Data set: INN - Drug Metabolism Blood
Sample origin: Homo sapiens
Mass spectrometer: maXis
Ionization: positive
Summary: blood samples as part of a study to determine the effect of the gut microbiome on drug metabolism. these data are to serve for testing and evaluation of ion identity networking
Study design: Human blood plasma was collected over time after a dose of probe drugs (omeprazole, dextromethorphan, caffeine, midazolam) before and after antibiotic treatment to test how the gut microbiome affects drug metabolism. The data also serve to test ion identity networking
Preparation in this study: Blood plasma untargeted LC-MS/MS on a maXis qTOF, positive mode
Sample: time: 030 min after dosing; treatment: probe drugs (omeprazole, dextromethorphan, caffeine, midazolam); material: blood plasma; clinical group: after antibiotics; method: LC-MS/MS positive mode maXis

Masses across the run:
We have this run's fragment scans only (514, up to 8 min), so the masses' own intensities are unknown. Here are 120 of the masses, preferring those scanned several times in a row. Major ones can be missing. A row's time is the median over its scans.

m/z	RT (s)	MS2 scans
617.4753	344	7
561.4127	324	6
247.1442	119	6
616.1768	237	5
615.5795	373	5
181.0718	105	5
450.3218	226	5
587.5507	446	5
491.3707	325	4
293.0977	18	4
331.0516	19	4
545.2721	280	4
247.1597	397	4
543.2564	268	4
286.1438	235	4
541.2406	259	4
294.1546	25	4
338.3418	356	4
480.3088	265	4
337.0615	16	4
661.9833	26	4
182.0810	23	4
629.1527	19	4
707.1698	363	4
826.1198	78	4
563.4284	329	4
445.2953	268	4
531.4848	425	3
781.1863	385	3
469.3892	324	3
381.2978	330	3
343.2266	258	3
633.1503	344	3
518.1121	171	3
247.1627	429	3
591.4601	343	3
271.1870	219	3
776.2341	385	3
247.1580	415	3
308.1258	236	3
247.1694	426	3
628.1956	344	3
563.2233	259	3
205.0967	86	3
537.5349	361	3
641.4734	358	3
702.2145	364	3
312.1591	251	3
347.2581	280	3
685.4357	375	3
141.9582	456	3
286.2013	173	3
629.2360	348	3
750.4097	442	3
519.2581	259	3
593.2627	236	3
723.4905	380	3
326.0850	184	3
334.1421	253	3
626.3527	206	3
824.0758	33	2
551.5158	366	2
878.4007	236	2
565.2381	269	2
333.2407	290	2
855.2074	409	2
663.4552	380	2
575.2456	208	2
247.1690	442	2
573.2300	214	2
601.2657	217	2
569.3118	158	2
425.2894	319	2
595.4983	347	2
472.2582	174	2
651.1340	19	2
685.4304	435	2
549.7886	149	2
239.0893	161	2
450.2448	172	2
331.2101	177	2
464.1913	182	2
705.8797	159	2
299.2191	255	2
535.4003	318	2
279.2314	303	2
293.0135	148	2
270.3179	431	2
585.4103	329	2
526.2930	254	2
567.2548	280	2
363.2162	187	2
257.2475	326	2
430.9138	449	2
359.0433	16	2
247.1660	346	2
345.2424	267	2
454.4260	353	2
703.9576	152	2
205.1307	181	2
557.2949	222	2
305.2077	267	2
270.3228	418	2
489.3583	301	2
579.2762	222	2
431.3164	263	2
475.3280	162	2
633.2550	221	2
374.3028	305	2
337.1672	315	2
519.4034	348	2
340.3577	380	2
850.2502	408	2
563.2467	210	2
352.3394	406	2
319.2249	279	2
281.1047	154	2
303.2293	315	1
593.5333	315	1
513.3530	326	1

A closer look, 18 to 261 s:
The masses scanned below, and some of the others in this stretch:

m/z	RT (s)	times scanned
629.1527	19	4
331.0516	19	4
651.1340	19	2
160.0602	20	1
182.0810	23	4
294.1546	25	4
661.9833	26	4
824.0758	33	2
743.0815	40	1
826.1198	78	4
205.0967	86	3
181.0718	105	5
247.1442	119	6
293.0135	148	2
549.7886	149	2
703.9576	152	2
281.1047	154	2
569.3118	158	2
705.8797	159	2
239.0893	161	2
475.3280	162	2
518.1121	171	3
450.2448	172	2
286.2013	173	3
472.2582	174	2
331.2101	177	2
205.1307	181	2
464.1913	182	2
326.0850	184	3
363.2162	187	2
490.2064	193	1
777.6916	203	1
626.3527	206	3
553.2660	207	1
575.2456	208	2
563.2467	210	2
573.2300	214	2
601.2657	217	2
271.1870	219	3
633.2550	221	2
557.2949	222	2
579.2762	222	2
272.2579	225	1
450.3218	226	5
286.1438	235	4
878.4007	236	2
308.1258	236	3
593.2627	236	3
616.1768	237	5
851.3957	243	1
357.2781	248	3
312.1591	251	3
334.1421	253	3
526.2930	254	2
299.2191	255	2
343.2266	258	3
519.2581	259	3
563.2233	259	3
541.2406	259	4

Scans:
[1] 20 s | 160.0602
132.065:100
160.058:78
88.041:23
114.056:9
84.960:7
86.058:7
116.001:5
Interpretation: Neutral losses: CO to 132.065. Formula candidates: C6H10NO4+, score 0.89. The first would be C6H9NO4 as [M+H]+. Assuming C6H10NO4+: assigned product ions: 132.065 C5H10NO3+, 114.056 C5H8NO2+, 88.041 C3H6NO2+.

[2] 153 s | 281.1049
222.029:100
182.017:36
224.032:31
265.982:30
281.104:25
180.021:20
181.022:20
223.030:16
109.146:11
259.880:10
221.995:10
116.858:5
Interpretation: Ion formula probably C14H18ClN2O2+. A better scan would help confirm this.

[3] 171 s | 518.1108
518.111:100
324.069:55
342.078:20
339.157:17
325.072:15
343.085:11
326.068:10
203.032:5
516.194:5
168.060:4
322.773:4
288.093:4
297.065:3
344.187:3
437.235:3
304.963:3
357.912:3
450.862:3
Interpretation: Ion C24H22ClFN3O7+, likely [M+H]+ of C24H21ClFN3O7; structure open. Estimated probability 0.80. Class: Benzodiazepines.
Ranked candidates for C24H21ClFN3O7 [M+H]+: 1-hydroxymidazolam beta-glucuronide, O=C(O)C1OC(OCc2ncc3n2-c2ccc(Cl)cc2C(c2ccccc2F)=NC3)C(O)C(O)C1O 0.39; 4-hydroxymidazolam beta-glucuronide, Cc1ncc2n1-c1ccc(Cl)cc1C(c1ccccc1F)=NC2OC1OC(C(=O)O)C(O)C(O)C1O 0.21; O=C(O)C1OC(OCc2cnc3n2-c2ccc(Cl)cc2C(c2ccccc2F)=NC3)C(O)C(O)C1O 0.10; none of these 0.30

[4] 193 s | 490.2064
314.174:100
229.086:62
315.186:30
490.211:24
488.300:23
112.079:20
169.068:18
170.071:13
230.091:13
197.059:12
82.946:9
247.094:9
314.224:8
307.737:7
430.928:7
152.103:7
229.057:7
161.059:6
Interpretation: Ion C25H32NO9+, likely [M+H]+ of C25H31NO9; structure open. Estimated probability 0.84. Class: Organooxygen compounds.
Ranked candidates for C25H31NO9 [M+H]+: COc1cc(C=CC=CC=CC(=O)N2CCCCC2)ccc1OC1OC(C(=O)O)C(O)C(O)C1O (in silico) 0.12; none of these 0.88
Assigned peaks: m/z 161.059 C10H9O2+; m/z 197.059 C13H9O2+; m/z 229.057 C6H13O9+; m/z 229.086 C14H13O3+; m/z 247.094 C14H15O4+; m/z 314.174 C19H24NO3+ (C6H8O6 lost); m/z 490.211 C25H32NO9+ precursor

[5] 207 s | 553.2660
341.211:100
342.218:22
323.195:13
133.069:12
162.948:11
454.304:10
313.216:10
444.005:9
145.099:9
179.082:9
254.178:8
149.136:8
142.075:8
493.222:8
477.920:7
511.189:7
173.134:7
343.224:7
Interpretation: Ion formula probably C28H41O11+. Another ion of the same compound would help confirm this. Estimated probability 0.63.
Assigned peaks: m/z 173.134 C13H17+; m/z 313.216 C21H29O2+; m/z 341.211 C22H29O3+

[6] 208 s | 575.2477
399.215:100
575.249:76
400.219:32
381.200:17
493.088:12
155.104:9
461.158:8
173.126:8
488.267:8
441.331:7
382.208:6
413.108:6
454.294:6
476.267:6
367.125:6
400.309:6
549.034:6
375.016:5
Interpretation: Ion formula probably C28H40NaO11+. Estimated probability 0.53.
Assigned peaks: m/z 155.104 C7H16NaO2+; m/z 381.200 C22H30NaO4+ (C6H10O7 lost); m/z 399.215 C22H32NaO5+ (C6H8O6 lost); m/z 575.249 C28H40NaO11+ precursor

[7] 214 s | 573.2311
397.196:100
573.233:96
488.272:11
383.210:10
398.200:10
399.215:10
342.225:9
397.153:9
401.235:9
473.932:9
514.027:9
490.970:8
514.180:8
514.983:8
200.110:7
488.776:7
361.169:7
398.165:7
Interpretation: Ion formula probably C28H38NaO11+. A better scan would help confirm this. Estimated probability 0.74.
Assigned peaks: m/z 383.210 C20H31O7+ (C8H7NaO4 lost); m/z 397.153 C19H25O9+ (C9H13NaO2 lost); m/z 397.196 C22H30NaO5+ (C6H8O6 lost); m/z 401.235 C24H33O5+ (C4H5NaO6 lost); m/z 573.233 C28H38NaO11+ precursor

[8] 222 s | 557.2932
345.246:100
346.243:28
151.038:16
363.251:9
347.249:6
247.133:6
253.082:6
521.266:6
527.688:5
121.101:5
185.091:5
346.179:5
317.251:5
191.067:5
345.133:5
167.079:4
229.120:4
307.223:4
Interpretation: Ion formula probably C28H45O11+. Estimated probability 0.77.
Assigned peaks: m/z 121.101 C9H13+; m/z 151.038 C8H7O3+; m/z 229.120 C15H17O2+; m/z 247.133 C15H19O3+; m/z 317.251 C21H33O2+; m/z 345.246 C22H33O3+; m/z 363.251 C22H35O4+ (C6H10O7 lost)

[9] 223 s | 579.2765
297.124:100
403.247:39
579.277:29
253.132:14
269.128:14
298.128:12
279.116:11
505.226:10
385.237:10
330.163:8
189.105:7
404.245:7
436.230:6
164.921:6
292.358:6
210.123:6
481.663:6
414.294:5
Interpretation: Ion formula probably C28H44NaO11+. A better scan would help confirm this. Estimated probability 0.83.

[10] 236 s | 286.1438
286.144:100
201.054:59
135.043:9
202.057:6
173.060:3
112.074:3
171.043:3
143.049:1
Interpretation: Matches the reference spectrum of Piperine. Formula C17H19NO3, ion [M+H]+, structure O=C(C=CC=Cc1ccc2c(c1)OCO2)N1CCCCC1.
Assigned peaks: m/z 112.074 C6H10NO+ from *C(=O)N1CCCCC1; m/z 135.043 C8H7O2+ (C9H13NO lost); m/z 143.049 C10H7O+ (C7H13NO2 lost); m/z 171.043 C11H7O2+ (C6H13NO lost); m/z 173.060 C11H9O2+ from *C=CC=Cc1ccc2c(c1)OCO2; m/z 201.054 C12H9O3+ from *C(=O)C=CC=Cc1ccc2c(c1)OCO2; m/z 286.144 C17H20NO3+ precursor

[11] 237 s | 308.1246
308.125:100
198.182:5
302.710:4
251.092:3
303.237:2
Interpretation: Comes out with scan 10, and the two masses fit one molecule, C17H19NO3, as [M+H]+ there and [M+Na]+ here. That would make the ion C17H19NNaO3+.

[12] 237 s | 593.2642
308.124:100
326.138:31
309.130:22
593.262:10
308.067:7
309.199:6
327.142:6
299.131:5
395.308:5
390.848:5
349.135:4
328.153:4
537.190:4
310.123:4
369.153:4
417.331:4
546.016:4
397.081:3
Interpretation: Appears at about the same time as scan 10, and the two masses fit one molecule, C17H19NO3, as [M+H]+ there and [2M+Na]+ here. The ion is then C34H38N2NaO6+.
Assigned peaks: m/z 308.067 C19H11NNaO2+; m/z 308.124 C17H19NNaO3+; m/z 593.262 C34H38N2NaO6+ precursor

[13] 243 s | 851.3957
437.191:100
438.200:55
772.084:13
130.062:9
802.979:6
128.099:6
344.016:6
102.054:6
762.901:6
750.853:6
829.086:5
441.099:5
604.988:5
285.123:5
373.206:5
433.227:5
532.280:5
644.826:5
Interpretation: Ion formula probably C48H60NaO12+. A better scan would help confirm this. Estimated probability 0.77.
Assigned peaks: m/z 285.123 C19H18NaO+; m/z 373.206 C15H33O10+

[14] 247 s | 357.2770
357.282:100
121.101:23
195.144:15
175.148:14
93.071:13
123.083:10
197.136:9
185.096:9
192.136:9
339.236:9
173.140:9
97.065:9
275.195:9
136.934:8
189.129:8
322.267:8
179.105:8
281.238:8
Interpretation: Ion formula probably C24H37O2+.

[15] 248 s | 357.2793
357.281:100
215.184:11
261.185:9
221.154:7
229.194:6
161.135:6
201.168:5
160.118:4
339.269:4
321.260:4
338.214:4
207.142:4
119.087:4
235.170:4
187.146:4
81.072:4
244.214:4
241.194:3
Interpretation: Ion formula probably C24H37O2+.

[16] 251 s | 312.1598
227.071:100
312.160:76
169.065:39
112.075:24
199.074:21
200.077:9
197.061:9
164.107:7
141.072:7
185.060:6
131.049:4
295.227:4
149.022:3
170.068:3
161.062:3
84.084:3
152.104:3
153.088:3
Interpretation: [M+H]+ of C19H21NO3, probably Piperettine, O=C(C=CC=CC=Cc1ccc2c(c1)OCO2)N1CCCCC1. Estimated probability 0.70.
Ranked candidates for C19H21NO3 [M+H]+: Piperettine, O=C(C=CC=CC=Cc1ccc2c(c1)OCO2)N1CCCCC1 0.70; none of these 0.30
Assigned peaks: m/z 112.075 C6H10NO+ from *C(=O)N1CCCCC1; m/z 131.049 C9H7O+ (C10H15NO2 lost); m/z 164.107 C10H14NO+ from *C=CC=CC(=O)N1CCCCC1; m/z 169.065 C12H9O+ (C7H13NO2 lost); m/z 185.060 C12H9O2+ (C7H13NO lost); m/z 197.061 C13H9O2+ (C6H13NO lost); m/z 199.074 C13H11O2+ from *C=CC=CC=Cc1ccc2c(c1)OCO2; m/z 227.071 C14H11O3+ from *C(=O)C=CC=CC=Cc1ccc2c(c1)OCO2; m/z 312.160 C19H22NO3+ precursor

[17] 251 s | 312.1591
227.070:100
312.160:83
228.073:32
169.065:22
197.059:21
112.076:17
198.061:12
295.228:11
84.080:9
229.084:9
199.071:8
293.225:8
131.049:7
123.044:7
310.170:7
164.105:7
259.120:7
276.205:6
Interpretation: [M+H]+ of C19H21NO3; best candidate, uncertain: Piperettine, O=C(C=CC=CC=Cc1ccc2c(c1)OCO2)N1CCCCC1. Estimated probability 0.64.
Ranked candidates for C19H21NO3 [M+H]+: Piperettine, O=C(C=CC=CC=Cc1ccc2c(c1)OCO2)N1CCCCC1 0.64; none of these 0.36
Assigned peaks: m/z 84.080 C5H10N+; m/z 112.076 C6H10NO+; m/z 123.044 C7H7O2+ (C12H15NO lost); m/z 131.049 C9H7O+ (C10H15NO2 lost); m/z 169.065 C12H9O+ (C7H13NO2 lost); m/z 197.059 C13H9O2+ (C6H13NO lost); m/z 227.070 C14H11O3+ (C5H11N lost); m/z 229.084 C14H13O3+ (C5H9N lost); m/z 312.160 C19H22NO3+ precursor

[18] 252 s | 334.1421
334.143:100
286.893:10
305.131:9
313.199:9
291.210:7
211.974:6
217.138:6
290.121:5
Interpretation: Appears at about the same time as scan 16, and the two masses fit one molecule, C19H21NO3, as [M+H]+ there and [M+Na]+ here. That would make the ion C19H21NNaO3+.

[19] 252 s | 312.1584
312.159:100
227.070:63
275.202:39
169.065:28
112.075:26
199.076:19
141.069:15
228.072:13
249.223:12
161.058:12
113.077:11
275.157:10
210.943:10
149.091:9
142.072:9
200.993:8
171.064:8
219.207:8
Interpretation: [M+H]+ of C19H21NO3; best candidate, uncertain: Piperettine, O=C(C=CC=CC=Cc1ccc2c(c1)OCO2)N1CCCCC1.

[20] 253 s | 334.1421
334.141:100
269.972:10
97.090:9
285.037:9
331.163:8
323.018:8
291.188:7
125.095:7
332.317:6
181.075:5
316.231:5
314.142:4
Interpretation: Elutes with scan 16, and the two masses fit one molecule, C19H21NO3, as [M+H]+ there and [M+Na]+ here. The ion is then C19H21NNaO3+.

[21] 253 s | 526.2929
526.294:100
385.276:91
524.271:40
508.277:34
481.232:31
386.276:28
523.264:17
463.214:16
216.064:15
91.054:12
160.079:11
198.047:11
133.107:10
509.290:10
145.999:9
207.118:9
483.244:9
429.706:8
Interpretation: Likely the lipid LPE 22:6 (C27H44NO7P, [M+H]+). Estimated probability 0.74.
Assigned peaks: m/z 91.054 C7H7+; m/z 145.999 C4H5NO3P+; m/z 207.118 C16H15+; m/z 385.276 C25H37O3+ (C2H8NO4P lost); m/z 481.232 C25H38O7P+ (C2H7N lost); m/z 508.277 C27H43NO6P+ (H2O lost); m/z 526.294 C27H45NO7P+ precursor

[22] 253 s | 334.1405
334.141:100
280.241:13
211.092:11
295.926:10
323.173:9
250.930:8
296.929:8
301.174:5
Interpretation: Appears at about the same time as scan 16, and the two masses fit one molecule, C19H21NO3, as [M+H]+ there and [M+Na]+ here. That would make the ion C19H21NNaO3+.

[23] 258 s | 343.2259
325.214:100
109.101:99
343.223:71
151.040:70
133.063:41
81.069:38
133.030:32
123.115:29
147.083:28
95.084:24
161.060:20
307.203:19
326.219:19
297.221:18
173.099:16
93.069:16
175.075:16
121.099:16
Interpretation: [M+H]+ of C22H30O3; probably C=CCC=CCC=CCCCCCCCc1cccc(O)c1C(=O)O or a near isomer. Estimated probability 0.87.
Assigned peaks: m/z 81.069 C6H9+; m/z 93.069 C7H9+; m/z 109.101 C8H13+; m/z 133.063 C9H9O+; m/z 151.040 C8H7O3+ (C14H24 lost); m/z 161.060 C10H9O2+ (C12H22O lost); m/z 175.075 C11H11O2+ (C11H20O lost); m/z 297.221 C21H29O+ (CH2O2 lost); m/z 307.203 C22H27O+ (2 H2O lost); m/z 325.214 C22H29O2+ (H2O lost); m/z 343.223 C22H31O3+ precursor

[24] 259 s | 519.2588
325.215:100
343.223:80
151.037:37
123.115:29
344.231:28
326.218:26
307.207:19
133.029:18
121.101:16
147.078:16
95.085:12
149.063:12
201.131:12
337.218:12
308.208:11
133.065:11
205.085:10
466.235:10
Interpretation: Ion formula probably C28H39O9+. Estimated probability 0.53.
Assigned peaks: m/z 95.085 C7H11+; m/z 121.101 C9H13+; m/z 123.115 C9H15+; m/z 133.029 C8H5O2+; m/z 133.065 C9H9O+; m/z 205.085 C12H13O3+; m/z 307.207 C22H27O+; m/z 325.215 C22H29O2+ (C6H10O7 lost); m/z 343.223 C22H31O3+ (C6H8O6 lost)

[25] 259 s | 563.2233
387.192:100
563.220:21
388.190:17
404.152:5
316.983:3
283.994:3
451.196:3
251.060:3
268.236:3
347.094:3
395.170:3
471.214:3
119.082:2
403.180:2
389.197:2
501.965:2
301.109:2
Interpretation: Neutral losses: C6H8O6 to 387.192. Formula candidates: C27H35N2O11+, score 0.09.

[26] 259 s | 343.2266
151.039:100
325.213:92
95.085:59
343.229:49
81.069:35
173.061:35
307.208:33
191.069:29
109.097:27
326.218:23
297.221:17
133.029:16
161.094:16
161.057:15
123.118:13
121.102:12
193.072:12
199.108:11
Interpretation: [M+H]+ of C22H30O3; probably C=CCC=CCC=CCCCCCCCc1cccc(O)c1C(=O)O or a near isomer. Estimated probability 0.87.
Assigned peaks: m/z 81.069 C6H9+; m/z 95.085 C7H11+; m/z 121.102 C9H13+; m/z 123.118 C9H15+; m/z 133.029 C8H5O2+; m/z 151.039 C8H7O3+ (C14H24 lost); m/z 161.094 C11H13O+ (C11H18O2 lost); m/z 173.061 C11H9O2+ (C11H22O lost); m/z 191.069 C11H11O3+ (C11H20 lost); m/z 297.221 C21H29O+ (CH2O2 lost); m/z 307.208 C22H27O+ (2 H2O lost); m/z 325.213 C22H29O2+ (H2O lost); m/z 343.229 C22H31O3+ precursor

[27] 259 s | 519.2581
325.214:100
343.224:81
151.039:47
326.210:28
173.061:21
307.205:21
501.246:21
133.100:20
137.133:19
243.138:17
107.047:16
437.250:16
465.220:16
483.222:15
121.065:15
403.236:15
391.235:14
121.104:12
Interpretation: Ion formula probably C28H39O9+. Estimated probability 0.55.
Assigned peaks: m/z 107.047 C7H7O+; m/z 121.065 C8H9O+; m/z 133.100 C10H13+; m/z 137.133 C10H17+; m/z 151.039 C8H7O3+; m/z 173.061 C11H9O2+; m/z 243.138 C16H19O2+; m/z 307.205 C22H27O+; m/z 325.214 C22H29O2+ (C6H10O7 lost); m/z 343.224 C22H31O3+ (C6H8O6 lost); m/z 403.236 C20H35O8+ (C8H4O lost); m/z 437.250 C24H37O7+ (C4H2O2 lost); m/z 501.246 C28H37O8+ (H2O lost)

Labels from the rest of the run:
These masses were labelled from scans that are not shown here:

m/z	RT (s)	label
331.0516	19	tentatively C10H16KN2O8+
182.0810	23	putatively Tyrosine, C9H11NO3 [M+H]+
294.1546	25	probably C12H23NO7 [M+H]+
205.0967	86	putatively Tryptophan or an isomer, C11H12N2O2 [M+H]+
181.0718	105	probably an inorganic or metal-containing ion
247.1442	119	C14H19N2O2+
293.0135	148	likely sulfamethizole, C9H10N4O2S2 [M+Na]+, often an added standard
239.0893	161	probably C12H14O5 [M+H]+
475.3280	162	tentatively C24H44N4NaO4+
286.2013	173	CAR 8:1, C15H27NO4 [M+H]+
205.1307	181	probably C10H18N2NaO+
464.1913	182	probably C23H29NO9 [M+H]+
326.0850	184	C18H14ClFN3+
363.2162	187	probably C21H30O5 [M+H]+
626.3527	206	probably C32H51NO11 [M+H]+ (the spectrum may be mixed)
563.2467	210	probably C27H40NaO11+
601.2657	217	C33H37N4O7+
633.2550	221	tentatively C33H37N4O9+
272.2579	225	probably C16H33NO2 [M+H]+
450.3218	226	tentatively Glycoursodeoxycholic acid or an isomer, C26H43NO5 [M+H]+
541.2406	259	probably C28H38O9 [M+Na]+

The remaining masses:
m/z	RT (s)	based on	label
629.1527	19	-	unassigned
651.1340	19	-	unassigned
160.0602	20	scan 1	unassigned
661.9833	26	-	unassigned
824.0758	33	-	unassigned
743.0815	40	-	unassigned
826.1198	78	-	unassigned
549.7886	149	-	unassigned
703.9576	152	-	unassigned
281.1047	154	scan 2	tentatively C14H18ClN2O2+
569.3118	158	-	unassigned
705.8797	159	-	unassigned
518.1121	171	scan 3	probably C24H21ClFN3O7 [M+H]+
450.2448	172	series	probably a PEG-type polymer or detergent, in a series with steps of C2H4O
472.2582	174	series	probably a PEG-type polymer or detergent, in a series with steps of C2H4O
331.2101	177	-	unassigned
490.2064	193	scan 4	probably C25H31NO9 [M+H]+
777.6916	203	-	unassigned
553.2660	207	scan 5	tentatively C28H41O11+
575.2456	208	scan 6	tentatively C28H40NaO11+
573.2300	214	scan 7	tentatively C28H38NaO11+
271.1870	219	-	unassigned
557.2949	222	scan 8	tentatively C28H45O11+
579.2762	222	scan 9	tentatively C28H44NaO11+
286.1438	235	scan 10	putatively Piperine, C17H19NO3 [M+H]+
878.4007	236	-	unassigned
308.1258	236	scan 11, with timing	probably [M+Na]+ of the molecule that gives 286.1438 (putatively Piperine)
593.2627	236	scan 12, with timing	probably [2M+Na]+ of the molecule that gives 286.1438 (putatively Piperine)
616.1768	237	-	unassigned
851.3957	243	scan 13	tentatively C48H60NaO12+
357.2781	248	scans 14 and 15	tentatively C24H37O2+
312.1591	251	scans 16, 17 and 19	likely Piperettine, C19H21NO3 [M+H]+
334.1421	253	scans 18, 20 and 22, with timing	probably [M+Na]+ of the molecule that gives 312.1591 (likely Piperettine)
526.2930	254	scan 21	likely LPE 22:6, C27H44NO7P [M+H]+
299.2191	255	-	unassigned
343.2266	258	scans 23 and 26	likely C=CCC=CCC=CCCCCCCCc1cccc(O)c1C(=O)O or an isomer, C22H30O3 [M+H]+
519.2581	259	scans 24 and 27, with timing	probably [M+H]+ of the molecule that gives 541.2406 (C28H38O9)
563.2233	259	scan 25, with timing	probably [M+2Na-H]+ of the molecule that gives 541.2406 (C28H38O9)

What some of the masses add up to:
- At 235 s, 3 masses probably come from one molecule, putatively Piperine (C17H19NO3): 286.1438 [M+H]+, 308.1258 [M+Na]+ and 593.2627 [2M+Na]+.
- At 251 s, 2 masses probably come from one molecule, likely Piperettine (C19H21NO3): 312.1591 [M+H]+ and 334.1421 [M+Na]+.
- At 259 s, 3 masses probably come from one molecule, C28H38O9: 541.2406 [M+Na]+, 519.2581 [M+H]+ and 563.2233 [M+2Na-H]+.